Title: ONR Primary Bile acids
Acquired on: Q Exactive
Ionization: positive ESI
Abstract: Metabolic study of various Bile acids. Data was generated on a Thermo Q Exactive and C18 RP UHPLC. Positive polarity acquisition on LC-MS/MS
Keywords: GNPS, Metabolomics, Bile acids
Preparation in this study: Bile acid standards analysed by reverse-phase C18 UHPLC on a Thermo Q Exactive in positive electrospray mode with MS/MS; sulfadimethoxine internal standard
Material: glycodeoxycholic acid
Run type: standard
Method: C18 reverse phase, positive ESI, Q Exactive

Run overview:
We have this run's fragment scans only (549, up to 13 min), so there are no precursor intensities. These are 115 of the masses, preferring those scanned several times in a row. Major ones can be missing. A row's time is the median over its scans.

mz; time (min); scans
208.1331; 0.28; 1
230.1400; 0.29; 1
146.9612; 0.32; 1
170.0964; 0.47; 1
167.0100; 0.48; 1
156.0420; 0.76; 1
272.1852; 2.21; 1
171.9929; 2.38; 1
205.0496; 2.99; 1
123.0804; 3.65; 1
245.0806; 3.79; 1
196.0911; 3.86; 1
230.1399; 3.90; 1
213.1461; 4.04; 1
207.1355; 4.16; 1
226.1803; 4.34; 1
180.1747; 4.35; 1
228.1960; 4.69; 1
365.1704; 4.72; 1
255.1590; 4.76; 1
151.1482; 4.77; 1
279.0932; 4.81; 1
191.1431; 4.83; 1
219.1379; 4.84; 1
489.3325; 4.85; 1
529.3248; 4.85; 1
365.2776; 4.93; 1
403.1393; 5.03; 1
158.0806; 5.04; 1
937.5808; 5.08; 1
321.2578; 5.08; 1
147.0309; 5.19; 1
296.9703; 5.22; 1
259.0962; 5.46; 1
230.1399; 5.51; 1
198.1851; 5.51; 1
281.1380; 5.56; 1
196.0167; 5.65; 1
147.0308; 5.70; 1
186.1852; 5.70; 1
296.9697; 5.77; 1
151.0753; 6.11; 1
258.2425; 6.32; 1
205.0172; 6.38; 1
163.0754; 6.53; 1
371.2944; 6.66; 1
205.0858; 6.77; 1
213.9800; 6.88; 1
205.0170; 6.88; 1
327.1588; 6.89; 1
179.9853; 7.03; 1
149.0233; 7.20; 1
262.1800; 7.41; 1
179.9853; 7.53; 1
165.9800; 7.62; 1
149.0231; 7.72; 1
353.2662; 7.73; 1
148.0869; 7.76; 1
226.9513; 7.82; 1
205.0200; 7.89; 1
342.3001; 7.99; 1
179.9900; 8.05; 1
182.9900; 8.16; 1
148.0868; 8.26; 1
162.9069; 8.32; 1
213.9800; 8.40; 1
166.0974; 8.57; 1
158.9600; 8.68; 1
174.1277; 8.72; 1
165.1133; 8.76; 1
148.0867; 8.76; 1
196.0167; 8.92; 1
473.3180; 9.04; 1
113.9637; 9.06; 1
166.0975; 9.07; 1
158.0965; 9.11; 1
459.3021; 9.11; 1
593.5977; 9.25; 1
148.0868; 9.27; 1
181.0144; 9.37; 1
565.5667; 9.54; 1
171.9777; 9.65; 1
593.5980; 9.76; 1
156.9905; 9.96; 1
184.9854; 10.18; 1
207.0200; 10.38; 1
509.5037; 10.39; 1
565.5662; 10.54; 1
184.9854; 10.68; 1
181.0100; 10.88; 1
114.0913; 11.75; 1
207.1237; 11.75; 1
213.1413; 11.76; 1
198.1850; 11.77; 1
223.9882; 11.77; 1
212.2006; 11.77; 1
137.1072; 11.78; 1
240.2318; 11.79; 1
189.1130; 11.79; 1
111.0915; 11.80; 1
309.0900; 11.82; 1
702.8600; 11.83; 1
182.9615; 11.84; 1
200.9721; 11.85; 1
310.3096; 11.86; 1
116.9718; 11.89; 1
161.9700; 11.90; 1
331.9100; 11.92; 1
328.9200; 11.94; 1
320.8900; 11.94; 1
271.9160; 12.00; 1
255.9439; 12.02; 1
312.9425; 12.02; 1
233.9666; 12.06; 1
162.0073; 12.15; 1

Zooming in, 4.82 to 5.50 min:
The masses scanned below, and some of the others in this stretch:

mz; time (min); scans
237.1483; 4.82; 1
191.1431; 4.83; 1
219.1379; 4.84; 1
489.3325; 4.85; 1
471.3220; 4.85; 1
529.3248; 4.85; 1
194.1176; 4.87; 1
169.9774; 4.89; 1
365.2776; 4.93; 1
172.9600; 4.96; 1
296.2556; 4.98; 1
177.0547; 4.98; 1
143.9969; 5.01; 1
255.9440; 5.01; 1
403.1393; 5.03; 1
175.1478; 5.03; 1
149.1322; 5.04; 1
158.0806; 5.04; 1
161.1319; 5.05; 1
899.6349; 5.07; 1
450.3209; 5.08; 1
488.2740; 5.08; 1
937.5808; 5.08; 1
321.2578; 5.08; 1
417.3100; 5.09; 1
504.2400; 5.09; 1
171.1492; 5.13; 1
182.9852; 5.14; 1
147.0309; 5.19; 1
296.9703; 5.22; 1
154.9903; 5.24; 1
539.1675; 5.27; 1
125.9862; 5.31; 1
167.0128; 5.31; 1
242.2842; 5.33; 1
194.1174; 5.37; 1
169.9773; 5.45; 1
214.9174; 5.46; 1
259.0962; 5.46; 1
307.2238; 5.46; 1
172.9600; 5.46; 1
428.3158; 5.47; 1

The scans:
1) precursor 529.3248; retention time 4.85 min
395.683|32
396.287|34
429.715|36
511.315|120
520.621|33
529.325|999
Ion formula probably C28H46N2NaO6+.
Assigned peaks:
  396.287 = C24H39NNaO2+
  511.315 = C28H44N2NaO5+
  529.325 = C28H46N2NaO6+ (precursor)

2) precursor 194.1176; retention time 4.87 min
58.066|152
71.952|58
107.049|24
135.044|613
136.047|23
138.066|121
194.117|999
[M]+ of C11H16NO2; best candidate, uncertain: (4-carboxyphenyl)methyl-trimethylazanium, C[N+](C)(C)Cc1ccc(C(=O)O)cc1.
Assigned peaks:
  58.066 = C3H8N+
  135.044 = C8H7O2+
  194.117 = C11H16NO2+ (precursor)
Chance of each structure for C11H16NO2 [M]+:
  (4-carboxyphenyl)methyl-trimethylazanium, C[N+](C)(C)Cc1ccc(C(=O)O)cc1: 56%
  (3-carboxyphenyl)methyl-trimethylazanium, C[N+](C)(C)Cc1cccc(C(=O)O)c1: 6%
  none of these: 38%

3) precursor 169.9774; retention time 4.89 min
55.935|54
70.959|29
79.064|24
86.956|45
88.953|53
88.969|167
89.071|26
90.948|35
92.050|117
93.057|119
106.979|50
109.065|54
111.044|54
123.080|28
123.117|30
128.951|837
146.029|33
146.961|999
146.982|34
Likely inorganic or metal-containing ion.

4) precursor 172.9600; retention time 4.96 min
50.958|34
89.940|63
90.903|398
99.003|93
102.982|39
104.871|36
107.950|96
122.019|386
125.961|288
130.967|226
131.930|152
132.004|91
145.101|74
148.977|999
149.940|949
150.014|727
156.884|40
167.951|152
Likely inorganic or metal-containing ion.

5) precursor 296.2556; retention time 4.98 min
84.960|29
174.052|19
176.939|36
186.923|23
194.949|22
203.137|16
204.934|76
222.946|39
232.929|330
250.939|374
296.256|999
Likely inorganic or metal-containing ion.

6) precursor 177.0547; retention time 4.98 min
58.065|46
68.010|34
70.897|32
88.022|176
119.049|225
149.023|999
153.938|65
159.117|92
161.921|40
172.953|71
Ion formula C10H9O3+; adduct and structure open. A better scan would help confirm this.
Assigned peaks:
  119.049 = C8H7O+
  149.023 = C8H5O3+
Chance of each structure for C10H10O4 [M+H-H2O]+:
  Monoethyl phthalate, CCOC(=O)c1ccccc1C(=O)O: 26%
  none of these: 74%

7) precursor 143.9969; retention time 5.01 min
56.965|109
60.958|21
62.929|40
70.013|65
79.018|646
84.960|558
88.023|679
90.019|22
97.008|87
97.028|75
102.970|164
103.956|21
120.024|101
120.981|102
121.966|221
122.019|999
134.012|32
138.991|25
Formula: undetermined. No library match.

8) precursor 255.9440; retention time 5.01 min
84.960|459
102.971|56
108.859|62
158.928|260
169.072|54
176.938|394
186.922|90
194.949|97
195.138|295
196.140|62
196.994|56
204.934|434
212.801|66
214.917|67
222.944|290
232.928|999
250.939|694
Likely inorganic or metal-containing ion.

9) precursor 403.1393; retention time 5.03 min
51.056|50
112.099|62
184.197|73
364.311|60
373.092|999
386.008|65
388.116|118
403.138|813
Ion formula probably C21H23O8+.
Assigned peaks:
  373.092 = C19H17O8+
  388.116 = C20H20O8+•
  403.138 = C21H23O8+ (precursor)
Chance of each structure for C21H22O8 [M+H]+:
  COc1ccc(OC)c(-c2cc(=O)c3c(OC)c(OC)c(OC)c(OC)c3o2)c1: 27%
  Nobiletin, COc1ccc(-c2cc(=O)c3c(OC)c(OC)c(OC)c(OC)c3o2)cc1OC: 3%
  none of these: 70%

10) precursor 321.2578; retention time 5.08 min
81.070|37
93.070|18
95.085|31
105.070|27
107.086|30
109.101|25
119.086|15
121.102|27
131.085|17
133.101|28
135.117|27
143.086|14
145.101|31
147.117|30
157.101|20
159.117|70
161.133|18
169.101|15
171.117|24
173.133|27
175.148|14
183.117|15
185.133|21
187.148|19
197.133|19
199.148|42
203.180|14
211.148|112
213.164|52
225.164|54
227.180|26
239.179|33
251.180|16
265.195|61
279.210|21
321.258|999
Ion formula probably C24H33+. Possibly formed in the source.
Assigned peaks:
  81.070 = C6H9+
  93.070 = C7H9+
  95.085 = C7H11+
  105.070 = C8H9+
  107.086 = C8H11+
  109.101 = C8H13+
  119.086 = C9H11+
  121.102 = C9H13+
  131.085 = C10H11+
  133.101 = C10H13+
  135.117 = C10H15+
  143.086 = C11H11+
  145.101 = C11H13+
  147.117 = C11H15+
  157.101 = C12H13+
  159.117 = C12H15+
  161.133 = C12H17+
  169.101 = C13H13+
  171.117 = C13H15+
  173.133 = C13H17+
  175.148 = C13H19+
  183.117 = C14H15+
  185.133 = C14H17+
  187.148 = C14H19+
  197.133 = C15H17+
  199.148 = C15H19+
  203.180 = C15H23+
  211.148 = C16H19+
  213.164 = C16H21+
  225.164 = C17H21+
  227.180 = C17H23+
  239.179 = C18H23+
  251.180 = C19H23+
  265.195 = C20H25+
  279.210 = C21H27+
  321.258 = C24H33+ (precursor)

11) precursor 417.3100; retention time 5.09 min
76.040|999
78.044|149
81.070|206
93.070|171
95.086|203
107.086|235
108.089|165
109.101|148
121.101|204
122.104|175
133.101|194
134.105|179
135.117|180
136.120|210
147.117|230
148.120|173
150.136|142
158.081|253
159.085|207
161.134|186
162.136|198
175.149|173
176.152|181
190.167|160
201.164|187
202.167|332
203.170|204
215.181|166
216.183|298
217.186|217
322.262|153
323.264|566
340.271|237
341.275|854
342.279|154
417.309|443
Formula: undetermined. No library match.

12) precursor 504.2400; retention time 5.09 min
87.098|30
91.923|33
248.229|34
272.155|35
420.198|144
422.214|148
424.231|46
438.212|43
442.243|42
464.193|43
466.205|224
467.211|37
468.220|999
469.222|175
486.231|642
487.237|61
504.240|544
Mass differences fit H2O to 486.231, 2 H2O to 468.220. Formula: undetermined. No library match.

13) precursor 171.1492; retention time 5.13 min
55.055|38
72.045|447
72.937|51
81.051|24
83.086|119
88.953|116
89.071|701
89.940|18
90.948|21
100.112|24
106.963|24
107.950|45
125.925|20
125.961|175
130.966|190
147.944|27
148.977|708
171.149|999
Ion formula probably C9H19N2O+.
Assigned peaks:
  55.055 = C4H7+
  72.045 = C3H6NO+
  83.086 = C6H11+
  89.071 = C3H9N2O+
  171.149 = C9H19N2O+ (precursor)

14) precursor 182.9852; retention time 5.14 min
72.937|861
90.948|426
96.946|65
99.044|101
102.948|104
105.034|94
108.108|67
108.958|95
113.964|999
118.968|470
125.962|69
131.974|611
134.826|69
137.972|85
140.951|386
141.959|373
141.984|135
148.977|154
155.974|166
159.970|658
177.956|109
Likely inorganic or metal-containing ion.

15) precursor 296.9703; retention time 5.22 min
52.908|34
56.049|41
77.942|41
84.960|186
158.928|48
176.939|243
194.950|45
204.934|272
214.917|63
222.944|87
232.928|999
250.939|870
Likely inorganic or metal-containing ion.

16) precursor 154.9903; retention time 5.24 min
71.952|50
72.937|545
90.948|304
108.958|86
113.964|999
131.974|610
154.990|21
Likely inorganic or metal-containing ion.

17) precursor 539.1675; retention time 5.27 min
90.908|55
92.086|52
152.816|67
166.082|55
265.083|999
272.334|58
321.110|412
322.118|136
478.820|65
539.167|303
Ranked ion formulas (unconfirmed): C30H28NaO8+ 0.34. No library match.

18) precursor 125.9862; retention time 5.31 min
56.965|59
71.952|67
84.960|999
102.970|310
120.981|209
Probably not a sample metabolite as such: calcium adduct ion, CaC3H4NO2+.

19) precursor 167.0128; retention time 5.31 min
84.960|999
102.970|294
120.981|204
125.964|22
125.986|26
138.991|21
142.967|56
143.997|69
Likely inorganic or metal-containing ion.

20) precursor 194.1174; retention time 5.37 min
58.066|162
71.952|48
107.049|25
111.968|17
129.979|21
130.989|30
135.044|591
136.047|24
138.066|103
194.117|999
C11H16NO2+; most likely C11H16NO2 as [M]+. No structure assigned. A better scan would help confirm this.
Assigned peaks:
  58.066 = C3H8N+
  107.049 = C7H7O+
  135.044 = C8H7O2+
  194.117 = C11H16NO2+ (precursor)
Chance of each structure for C11H16NO2 [M]+:
  (4-carboxyphenyl)methyl-trimethylazanium, C[N+](C)(C)Cc1ccc(C(=O)O)cc1: 43%
  (3-carboxyphenyl)methyl-trimethylazanium, C[N+](C)(C)Cc1cccc(C(=O)O)c1: 3%
  none of these: 54%

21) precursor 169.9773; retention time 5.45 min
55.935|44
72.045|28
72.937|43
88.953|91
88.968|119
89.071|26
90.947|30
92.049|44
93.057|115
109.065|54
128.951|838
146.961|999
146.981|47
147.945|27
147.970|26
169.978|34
Likely inorganic or metal-containing ion.

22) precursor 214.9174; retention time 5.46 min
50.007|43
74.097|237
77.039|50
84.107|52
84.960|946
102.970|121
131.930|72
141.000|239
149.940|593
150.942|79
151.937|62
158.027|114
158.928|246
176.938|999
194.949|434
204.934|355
Likely inorganic or metal-containing ion.

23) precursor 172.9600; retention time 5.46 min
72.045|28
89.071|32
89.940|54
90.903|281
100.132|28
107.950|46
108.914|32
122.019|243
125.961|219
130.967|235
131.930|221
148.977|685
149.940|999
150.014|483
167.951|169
Likely inorganic or metal-containing ion.

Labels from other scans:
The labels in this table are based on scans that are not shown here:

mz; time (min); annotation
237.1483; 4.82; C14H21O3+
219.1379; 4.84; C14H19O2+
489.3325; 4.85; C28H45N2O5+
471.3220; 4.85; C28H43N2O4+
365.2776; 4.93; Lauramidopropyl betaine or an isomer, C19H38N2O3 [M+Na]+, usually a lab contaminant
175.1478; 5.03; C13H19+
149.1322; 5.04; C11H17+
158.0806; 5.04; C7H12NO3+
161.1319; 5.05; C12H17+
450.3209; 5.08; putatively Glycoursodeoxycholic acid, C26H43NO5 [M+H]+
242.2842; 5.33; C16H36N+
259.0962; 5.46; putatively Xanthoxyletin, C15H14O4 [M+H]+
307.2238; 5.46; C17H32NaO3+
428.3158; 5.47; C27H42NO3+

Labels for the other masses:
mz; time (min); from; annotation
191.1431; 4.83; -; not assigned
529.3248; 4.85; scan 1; tentatively C28H46N2NaO6+
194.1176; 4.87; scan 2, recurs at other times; tentatively (4-carboxyphenyl)methyl-trimethylazanium, C11H16NO2 [M]+, usually a lab contaminant (perhaps background, or a peak's tail)
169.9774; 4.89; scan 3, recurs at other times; probably an inorganic or metal-containing ion (perhaps background, or a peak's tail)
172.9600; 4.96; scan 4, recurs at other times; probably an inorganic or metal-containing ion (perhaps background, or a peak's tail)
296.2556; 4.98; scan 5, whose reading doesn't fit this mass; not assigned
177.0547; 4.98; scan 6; probably C10H9O3+
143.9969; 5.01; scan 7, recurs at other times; not assigned (perhaps background, or a peak's tail)
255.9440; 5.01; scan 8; probably an inorganic or metal-containing ion
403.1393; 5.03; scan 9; tentatively C21H23O8+
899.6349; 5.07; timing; probably [2M+H]+ of the molecule that gives 450.3209 (putatively Glycoursodeoxycholic acid)
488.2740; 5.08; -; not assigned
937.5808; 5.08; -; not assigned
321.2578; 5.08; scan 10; tentatively C24H33+
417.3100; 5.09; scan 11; not assigned
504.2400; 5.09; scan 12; not assigned
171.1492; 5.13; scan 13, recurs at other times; tentatively C9H19N2O+ (perhaps background, or a peak's tail)
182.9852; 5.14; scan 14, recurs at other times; probably an inorganic or metal-containing ion (perhaps background, or a peak's tail)
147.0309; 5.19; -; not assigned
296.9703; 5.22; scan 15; probably an inorganic or metal-containing ion
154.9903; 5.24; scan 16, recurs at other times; probably an inorganic or metal-containing ion (perhaps background, or a peak's tail)
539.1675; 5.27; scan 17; not assigned
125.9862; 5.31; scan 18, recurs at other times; probably a calcium adduct ion (perhaps background, or a peak's tail)
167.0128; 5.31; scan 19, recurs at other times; probably an inorganic or metal-containing ion (perhaps background, or a peak's tail)
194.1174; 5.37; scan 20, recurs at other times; probably C11H16NO2 [M]+ (perhaps background, or a peak's tail)
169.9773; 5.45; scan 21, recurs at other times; probably an inorganic or metal-containing ion (perhaps background, or a peak's tail)
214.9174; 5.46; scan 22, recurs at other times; probably an inorganic or metal-containing ion (perhaps background, or a peak's tail)
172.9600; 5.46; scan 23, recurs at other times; probably an inorganic or metal-containing ion (perhaps background, or a peak's tail)

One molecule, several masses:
- At 5.08 min, 2 masses probably come from one molecule, putatively Glycoursodeoxycholic acid (C26H43NO5): 450.3209 [M+H]+ and 899.6349 [2M+H]+.